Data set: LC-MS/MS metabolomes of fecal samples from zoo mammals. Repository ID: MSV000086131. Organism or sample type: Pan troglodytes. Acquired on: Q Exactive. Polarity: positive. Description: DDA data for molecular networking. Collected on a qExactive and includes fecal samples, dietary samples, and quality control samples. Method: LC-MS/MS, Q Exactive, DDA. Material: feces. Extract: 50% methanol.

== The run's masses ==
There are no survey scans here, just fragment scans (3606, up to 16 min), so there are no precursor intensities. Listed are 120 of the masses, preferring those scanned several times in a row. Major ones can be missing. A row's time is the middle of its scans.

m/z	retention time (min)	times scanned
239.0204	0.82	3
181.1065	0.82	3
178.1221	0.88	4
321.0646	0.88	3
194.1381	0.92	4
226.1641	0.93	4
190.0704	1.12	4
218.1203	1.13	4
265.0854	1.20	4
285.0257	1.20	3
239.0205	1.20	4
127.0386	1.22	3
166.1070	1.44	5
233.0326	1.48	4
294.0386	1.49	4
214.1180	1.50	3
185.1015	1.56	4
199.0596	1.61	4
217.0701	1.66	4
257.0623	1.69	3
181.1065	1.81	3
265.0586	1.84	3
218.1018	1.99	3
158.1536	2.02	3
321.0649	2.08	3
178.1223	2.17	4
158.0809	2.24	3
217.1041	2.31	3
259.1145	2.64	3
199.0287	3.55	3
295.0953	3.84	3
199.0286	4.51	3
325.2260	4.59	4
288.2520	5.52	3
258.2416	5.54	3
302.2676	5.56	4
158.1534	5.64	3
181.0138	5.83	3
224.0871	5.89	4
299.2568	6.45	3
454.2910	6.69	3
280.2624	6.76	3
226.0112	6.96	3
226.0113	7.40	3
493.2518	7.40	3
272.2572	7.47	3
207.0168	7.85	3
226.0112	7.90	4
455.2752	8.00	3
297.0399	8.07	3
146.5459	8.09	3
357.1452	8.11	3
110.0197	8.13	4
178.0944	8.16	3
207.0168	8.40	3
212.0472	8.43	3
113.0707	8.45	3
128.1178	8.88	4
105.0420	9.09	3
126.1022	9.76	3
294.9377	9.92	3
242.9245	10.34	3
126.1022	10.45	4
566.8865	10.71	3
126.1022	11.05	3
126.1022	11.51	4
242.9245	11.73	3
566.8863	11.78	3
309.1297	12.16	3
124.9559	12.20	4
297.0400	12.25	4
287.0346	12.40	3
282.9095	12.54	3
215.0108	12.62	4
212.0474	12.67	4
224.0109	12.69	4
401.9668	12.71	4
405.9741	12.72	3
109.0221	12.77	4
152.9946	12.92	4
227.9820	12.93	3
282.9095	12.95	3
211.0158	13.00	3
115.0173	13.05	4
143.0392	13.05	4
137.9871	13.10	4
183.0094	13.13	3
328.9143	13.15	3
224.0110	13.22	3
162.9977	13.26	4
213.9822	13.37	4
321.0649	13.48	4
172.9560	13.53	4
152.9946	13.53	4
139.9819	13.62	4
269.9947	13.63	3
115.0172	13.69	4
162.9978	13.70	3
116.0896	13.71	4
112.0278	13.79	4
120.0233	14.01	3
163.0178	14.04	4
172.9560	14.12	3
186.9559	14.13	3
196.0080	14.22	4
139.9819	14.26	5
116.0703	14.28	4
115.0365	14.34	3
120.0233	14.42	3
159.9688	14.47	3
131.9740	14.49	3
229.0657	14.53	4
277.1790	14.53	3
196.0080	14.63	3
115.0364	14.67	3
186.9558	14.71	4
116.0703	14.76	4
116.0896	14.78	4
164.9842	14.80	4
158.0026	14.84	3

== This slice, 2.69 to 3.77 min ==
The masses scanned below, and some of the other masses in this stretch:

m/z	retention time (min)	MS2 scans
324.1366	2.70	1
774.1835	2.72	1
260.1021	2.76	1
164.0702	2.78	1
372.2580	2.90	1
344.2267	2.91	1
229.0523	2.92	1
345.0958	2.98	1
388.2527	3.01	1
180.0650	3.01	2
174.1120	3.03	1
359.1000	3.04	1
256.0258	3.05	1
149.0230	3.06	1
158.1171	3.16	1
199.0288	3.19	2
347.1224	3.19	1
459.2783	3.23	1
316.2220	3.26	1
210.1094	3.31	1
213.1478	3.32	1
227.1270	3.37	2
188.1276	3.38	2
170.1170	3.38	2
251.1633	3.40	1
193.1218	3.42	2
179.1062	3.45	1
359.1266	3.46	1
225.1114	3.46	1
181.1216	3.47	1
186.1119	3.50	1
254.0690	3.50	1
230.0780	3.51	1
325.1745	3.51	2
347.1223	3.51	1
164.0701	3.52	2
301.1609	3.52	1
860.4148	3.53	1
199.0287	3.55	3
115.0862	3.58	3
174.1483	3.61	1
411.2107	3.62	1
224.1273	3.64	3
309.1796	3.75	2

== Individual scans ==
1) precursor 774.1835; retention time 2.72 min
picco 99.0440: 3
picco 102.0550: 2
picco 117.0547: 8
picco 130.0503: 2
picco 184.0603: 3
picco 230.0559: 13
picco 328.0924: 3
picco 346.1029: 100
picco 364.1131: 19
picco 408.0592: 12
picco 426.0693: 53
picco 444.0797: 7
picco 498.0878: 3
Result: Tentatively CC(OP(=O)(O)OCC(O)C(O)C(O)Cn1c2cc(=O)ccc-2cc2c(O)nc(O)nc21)C(=O)NC(CCC(=O)NC(CCC(=O)O)C(=O)O)C(=O)O (C29H36N5O18P, [M+H]+). (p = 0.54). Likely class: Carboxylic acids and derivatives.
Candidates for C29H36N5O18P [M+H]+, with the chance of each:
0.54 CC(OP(=O)(O)OCC(O)C(O)C(O)Cn1c2cc(=O)ccc-2cc2c(O)nc(O)nc21)C(=O)NC(CCC(=O)NC(CCC(=O)O)C(=O)O)C(=O)O
0.46 not listed
Peaks:
m/z 117.0547 C5H9O3+
m/z 230.0559 C11H8N3O3+
m/z 346.1029 C16H16N3O6+
m/z 408.0592 C16H15N3O8P+

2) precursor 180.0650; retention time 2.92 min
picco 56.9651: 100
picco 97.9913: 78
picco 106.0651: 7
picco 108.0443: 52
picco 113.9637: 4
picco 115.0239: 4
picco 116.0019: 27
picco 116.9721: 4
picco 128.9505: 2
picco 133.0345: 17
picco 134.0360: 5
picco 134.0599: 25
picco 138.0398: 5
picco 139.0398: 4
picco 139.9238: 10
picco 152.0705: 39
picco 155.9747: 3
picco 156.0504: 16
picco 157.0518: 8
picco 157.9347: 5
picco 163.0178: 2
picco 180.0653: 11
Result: The ion is C9H10NO3+. Some main peaks are unassigned, so the spectrum may be mixed.

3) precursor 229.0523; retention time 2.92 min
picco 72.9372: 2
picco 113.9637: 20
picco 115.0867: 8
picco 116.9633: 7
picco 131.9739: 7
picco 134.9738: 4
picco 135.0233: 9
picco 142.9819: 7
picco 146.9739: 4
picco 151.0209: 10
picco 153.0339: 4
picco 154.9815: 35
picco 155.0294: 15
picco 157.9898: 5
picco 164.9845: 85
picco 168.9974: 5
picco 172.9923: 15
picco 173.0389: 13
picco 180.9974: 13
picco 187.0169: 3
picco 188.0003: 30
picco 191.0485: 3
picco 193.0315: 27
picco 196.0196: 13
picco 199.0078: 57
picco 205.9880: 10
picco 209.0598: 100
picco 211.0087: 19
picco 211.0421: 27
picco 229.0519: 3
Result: Losses from the precursor: H2O to 211.0421, 2 H2O to 193.0315.

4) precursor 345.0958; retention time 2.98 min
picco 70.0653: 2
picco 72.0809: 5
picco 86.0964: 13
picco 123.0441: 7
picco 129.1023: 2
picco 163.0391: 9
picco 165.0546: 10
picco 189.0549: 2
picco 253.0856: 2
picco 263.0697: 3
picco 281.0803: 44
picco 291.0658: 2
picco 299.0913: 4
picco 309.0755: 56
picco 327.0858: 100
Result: Losses from the precursor: H2O to 327.0858, 2 H2O to 309.0755, CH2O2 + H2O to 281.0803. Low-mass fragments fit 123.0441 C7H7O2+, 86.0964 C5H12N+.

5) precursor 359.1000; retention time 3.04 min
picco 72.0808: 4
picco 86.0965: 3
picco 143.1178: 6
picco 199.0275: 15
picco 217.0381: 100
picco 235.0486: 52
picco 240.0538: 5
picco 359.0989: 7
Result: Low-mass fragments fit 143.1178 C7H15N2O+. Formula candidates: C13H19N4O6S+, score 0.11.

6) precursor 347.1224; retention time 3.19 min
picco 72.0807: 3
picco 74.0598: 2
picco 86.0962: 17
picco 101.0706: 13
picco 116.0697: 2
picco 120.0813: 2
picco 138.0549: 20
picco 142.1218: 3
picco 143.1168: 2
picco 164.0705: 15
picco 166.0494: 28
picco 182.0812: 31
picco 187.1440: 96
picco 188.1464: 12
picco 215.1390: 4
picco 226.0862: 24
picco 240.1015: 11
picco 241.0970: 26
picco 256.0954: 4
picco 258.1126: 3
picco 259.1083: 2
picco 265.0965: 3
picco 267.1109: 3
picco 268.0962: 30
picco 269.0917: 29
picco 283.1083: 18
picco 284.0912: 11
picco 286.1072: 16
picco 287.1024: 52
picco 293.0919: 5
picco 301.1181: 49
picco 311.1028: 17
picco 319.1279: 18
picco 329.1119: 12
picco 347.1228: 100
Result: Best ion formula, uncertain: C17H19N2O6+. (p = 0.78).
Peaks:
m/z 86.0962 C5H12N+
m/z 101.0706 C4H9N2O+
m/z 138.0549 C7H8NO2+
m/z 164.0705 C9H10NO2+
m/z 166.0494 C8H8NO3+
m/z 182.0812 C9H12NO3+
m/z 226.0862 C14H12NO2+
m/z 240.1015 C15H14NO2+
m/z 241.0970 C14H13N2O2+
m/z 268.0962 C16H14NO3+ (CH5NO3 lost)
m/z 269.0917 C15H13N2O3+ (C2H6O3 lost)
m/z 283.1083 C16H15N2O3+ (CH2O2 + H2O lost)
m/z 284.0912 C16H14NO4+ (CH5NO2 lost)
m/z 286.1072 C16H16NO4+ (CH3NO2 lost)
m/z 287.1024 C15H15N2O4+ (C2H4O2 lost)
m/z 293.0919 C17H13N2O3+ (3 H2O lost)
m/z 301.1181 C16H17N2O4+ (CH2O2 lost)
m/z 311.1028 C17H15N2O4+ (2 H2O lost)
m/z 319.1279 C16H19N2O5+ (CO lost)
m/z 329.1119 C17H17N2O5+ (H2O lost)
m/z 347.1228 C17H19N2O6+ (precursor)

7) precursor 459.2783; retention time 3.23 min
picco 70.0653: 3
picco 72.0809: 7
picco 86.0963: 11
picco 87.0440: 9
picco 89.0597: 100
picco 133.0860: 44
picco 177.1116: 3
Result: Low-mass fragments fit 133.0860 C6H13O3+, 89.0597 C4H9O2+, 87.0440 C4H7O2+, 86.0963 C5H12N+, 72.0809 C4H10N+. Commonly read as 133.0860 (polyethylene glycol unit), 89.0597 (polyethylene glycol unit), though other structures fit.

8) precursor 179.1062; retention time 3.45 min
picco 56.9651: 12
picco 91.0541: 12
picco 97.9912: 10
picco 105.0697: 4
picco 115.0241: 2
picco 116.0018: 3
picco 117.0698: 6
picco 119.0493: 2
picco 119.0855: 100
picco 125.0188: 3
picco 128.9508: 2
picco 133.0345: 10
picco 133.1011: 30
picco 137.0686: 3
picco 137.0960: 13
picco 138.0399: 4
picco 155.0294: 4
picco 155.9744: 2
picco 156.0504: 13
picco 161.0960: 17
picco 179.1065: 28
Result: C11H15O2+; most likely C11H14O2 as [M+H]+. No structure assigned. (p = 0.75).
Peaks:
m/z 91.0541 C7H7+ (C4H8O2 lost)
m/z 117.0698 C9H9+ (C2H6O2 lost)
m/z 119.0855 C9H11+ (C2H4O2 lost)
m/z 133.1011 C10H13+ (CH2O2 lost)
m/z 137.0960 C9H13O+ (C2H2O lost)
m/z 161.0960 C11H13O+ (H2O lost)
m/z 179.1065 C11H15O2+ (precursor)

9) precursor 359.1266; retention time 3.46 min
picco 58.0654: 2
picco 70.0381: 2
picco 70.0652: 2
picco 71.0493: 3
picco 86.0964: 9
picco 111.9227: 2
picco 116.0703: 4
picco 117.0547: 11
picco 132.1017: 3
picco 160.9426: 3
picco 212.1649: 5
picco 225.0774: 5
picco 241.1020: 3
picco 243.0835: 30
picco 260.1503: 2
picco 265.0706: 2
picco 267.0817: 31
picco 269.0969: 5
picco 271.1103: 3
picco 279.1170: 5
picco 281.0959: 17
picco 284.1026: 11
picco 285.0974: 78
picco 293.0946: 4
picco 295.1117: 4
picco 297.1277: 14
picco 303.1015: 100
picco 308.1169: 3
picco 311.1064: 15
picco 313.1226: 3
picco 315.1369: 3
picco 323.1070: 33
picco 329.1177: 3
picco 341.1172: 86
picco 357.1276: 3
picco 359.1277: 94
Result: Losses from the precursor: H2O to 341.1172, 2 H2O to 323.1070. Low-mass fragments fit 117.0547 C5H9O3+, 86.0964 C5H12N+.

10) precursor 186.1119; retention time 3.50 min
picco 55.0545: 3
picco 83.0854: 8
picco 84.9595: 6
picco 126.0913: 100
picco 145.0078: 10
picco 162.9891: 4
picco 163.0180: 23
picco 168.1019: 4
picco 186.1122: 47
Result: C9H16NO3+; most likely C9H15NO3 as [M+H]+. No structure assigned. This scan alone may not settle the call. (p = 0.86).
Peaks:
m/z 83.0854 C6H11+
m/z 126.0913 C7H12NO+ (C2H4O2 lost)
m/z 186.1122 C9H16NO3+ (precursor)

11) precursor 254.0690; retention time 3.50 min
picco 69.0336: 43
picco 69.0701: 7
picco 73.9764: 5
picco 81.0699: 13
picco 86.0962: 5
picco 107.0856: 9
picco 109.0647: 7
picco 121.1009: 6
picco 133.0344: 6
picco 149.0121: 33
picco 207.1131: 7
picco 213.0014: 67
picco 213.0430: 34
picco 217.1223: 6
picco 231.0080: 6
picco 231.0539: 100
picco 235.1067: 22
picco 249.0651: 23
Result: Low-mass fragments fit 121.1009 C9H13+, 109.0647 C7H9O+, 107.0856 C8H11+, 86.0962 C5H12N+, 81.0699 C6H9+, 69.0701 C5H9+, 69.0336 C4H5O+.

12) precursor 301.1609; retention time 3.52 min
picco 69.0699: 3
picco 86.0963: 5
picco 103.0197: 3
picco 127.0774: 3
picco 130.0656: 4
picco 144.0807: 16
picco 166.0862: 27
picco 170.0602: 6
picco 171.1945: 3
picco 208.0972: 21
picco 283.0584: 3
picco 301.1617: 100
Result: Low-mass fragments fit 86.0963 C5H12N+, 69.0699 C5H9+. Commonly read as 86.0963 (leucine or isoleucine immonium), though other structures fit.

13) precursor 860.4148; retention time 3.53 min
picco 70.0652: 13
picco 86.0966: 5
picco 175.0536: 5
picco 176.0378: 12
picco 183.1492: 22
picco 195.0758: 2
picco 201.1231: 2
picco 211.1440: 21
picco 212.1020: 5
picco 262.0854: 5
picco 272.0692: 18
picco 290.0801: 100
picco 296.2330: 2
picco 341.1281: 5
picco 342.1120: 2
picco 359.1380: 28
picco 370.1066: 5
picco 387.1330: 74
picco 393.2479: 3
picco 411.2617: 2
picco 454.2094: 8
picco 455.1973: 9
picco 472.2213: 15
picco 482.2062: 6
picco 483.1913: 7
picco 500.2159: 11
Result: Low-mass fragments fit 86.0966 C5H12N+, 70.0652 C4H8N+.

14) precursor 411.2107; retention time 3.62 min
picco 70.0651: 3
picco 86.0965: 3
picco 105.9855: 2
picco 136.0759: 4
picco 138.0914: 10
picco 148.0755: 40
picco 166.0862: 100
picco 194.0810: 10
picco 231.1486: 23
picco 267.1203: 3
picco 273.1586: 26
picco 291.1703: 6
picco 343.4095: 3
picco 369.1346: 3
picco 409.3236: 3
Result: Losses from the precursor: C6H12O6 to 231.1486. Formula candidates: C20H31N2O7+, score 0.52. If C20H31N2O7+: assigned ions: 291.1703 C16H23N2O3+, 231.1486 C14H19N2O+, 194.0810 C10H12NO3+, 166.0862 C9H12NO2+, 148.0755 C9H10NO+, 138.0914 C8H12NO+, 136.0759 C8H10NO+.

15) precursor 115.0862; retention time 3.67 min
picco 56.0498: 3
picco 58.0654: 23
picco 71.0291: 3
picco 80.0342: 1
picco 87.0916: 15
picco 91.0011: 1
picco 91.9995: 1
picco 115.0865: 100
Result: Tentatively 1,3-Dimethyl-2-imidazolidinone, CN1CCN(C)C1=O (C5H10N2O, [M+H]+). (p = 0.68).
Candidates for C5H10N2O [M+H]+, with the chance of each:
0.68 1,3-Dimethyl-2-imidazolidinone, CN1CCN(C)C1=O
0.07 1-methylpiperazin-2-one, CN1CCNCC1=O
0.25 not listed
Peaks:
m/z 56.0498 C3H6N+ (C2H5NO lost)
m/z 58.0654 C3H8N+ (C2H3NO lost)
m/z 87.0916 C4H11N2+ (CO lost)
m/z 115.0865 C5H11N2O+ (precursor)

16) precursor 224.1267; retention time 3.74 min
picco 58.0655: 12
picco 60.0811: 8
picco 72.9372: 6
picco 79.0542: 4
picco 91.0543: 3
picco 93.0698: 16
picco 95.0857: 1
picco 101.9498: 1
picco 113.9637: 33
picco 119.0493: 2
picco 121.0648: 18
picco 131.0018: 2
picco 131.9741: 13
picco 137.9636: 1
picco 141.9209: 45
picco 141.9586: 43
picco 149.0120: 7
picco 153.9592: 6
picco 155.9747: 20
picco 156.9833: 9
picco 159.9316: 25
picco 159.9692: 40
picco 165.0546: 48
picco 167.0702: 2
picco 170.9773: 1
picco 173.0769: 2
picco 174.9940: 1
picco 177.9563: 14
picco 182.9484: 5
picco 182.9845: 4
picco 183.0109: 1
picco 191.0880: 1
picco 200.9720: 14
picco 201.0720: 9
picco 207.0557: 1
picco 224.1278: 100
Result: Losses from the precursor: C3H9N to 165.0546. Low-mass fragments fit 121.0648 C8H9O+, 93.0698 C7H9+, 91.0543 C7H7+, 79.0542 C6H7+, 60.0811 C3H10N+, 58.0655 C3H8N+.

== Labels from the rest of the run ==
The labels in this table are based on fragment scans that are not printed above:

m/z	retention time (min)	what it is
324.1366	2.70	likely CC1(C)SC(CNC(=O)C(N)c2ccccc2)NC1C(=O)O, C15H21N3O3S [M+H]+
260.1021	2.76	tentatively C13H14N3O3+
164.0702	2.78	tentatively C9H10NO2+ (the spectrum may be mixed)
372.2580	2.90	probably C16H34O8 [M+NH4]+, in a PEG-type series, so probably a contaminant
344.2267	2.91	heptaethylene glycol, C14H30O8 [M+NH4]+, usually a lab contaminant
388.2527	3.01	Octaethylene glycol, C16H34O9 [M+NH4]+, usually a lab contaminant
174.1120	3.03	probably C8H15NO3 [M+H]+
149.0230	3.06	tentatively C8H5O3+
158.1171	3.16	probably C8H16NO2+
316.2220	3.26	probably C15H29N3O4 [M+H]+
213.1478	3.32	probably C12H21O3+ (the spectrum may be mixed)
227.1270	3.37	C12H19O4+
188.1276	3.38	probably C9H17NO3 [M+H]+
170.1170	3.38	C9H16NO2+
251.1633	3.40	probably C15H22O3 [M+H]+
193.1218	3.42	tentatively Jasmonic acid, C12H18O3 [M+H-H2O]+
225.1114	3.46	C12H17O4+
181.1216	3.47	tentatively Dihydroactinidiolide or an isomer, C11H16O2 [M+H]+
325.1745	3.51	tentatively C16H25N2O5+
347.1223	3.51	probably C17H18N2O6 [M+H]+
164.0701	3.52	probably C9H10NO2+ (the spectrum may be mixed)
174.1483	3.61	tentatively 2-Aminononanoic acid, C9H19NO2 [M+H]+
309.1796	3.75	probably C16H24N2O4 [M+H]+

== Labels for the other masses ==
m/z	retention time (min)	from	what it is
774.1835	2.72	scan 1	tentatively CC(OP(=O)(O)OCC(O)C(O)C(O)Cn1c2cc(=O)ccc-2cc2c(O)nc(O)nc21)C(=O)NC(CCC(=O)NC(CCC(=O)O)C(=O)O)C(=O)O, C29H36N5O18P [M+H]+
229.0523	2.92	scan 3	not assigned
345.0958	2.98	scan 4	not assigned
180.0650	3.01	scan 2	probably C9H10NO3+ (the spectrum may be mixed)
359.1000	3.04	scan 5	not assigned
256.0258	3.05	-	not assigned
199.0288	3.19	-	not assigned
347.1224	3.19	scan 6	tentatively C17H19N2O6+
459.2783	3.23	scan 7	not assigned
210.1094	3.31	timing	probably [M+Na]+ of the molecule that gives 188.1276 (C9H17NO3)
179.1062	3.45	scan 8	probably C11H14O2 [M+H]+
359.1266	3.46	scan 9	not assigned
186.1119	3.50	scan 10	probably C9H15NO3 [M+H]+
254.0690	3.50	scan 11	not assigned
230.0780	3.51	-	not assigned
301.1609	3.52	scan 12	not assigned
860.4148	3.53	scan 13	not assigned
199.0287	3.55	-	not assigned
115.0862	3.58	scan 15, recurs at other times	tentatively 1,3-Dimethyl-2-imidazolidinone, C5H10N2O [M+H]+ (perhaps background, or a peak's tail)
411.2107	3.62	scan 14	not assigned
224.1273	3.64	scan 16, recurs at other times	not assigned (perhaps background, or a peak's tail)

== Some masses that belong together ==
- At 3.38 min, 2 masses probably come from one molecule, C9H17NO3: 188.1276 [M+H]+ and 210.1094 [M+Na]+.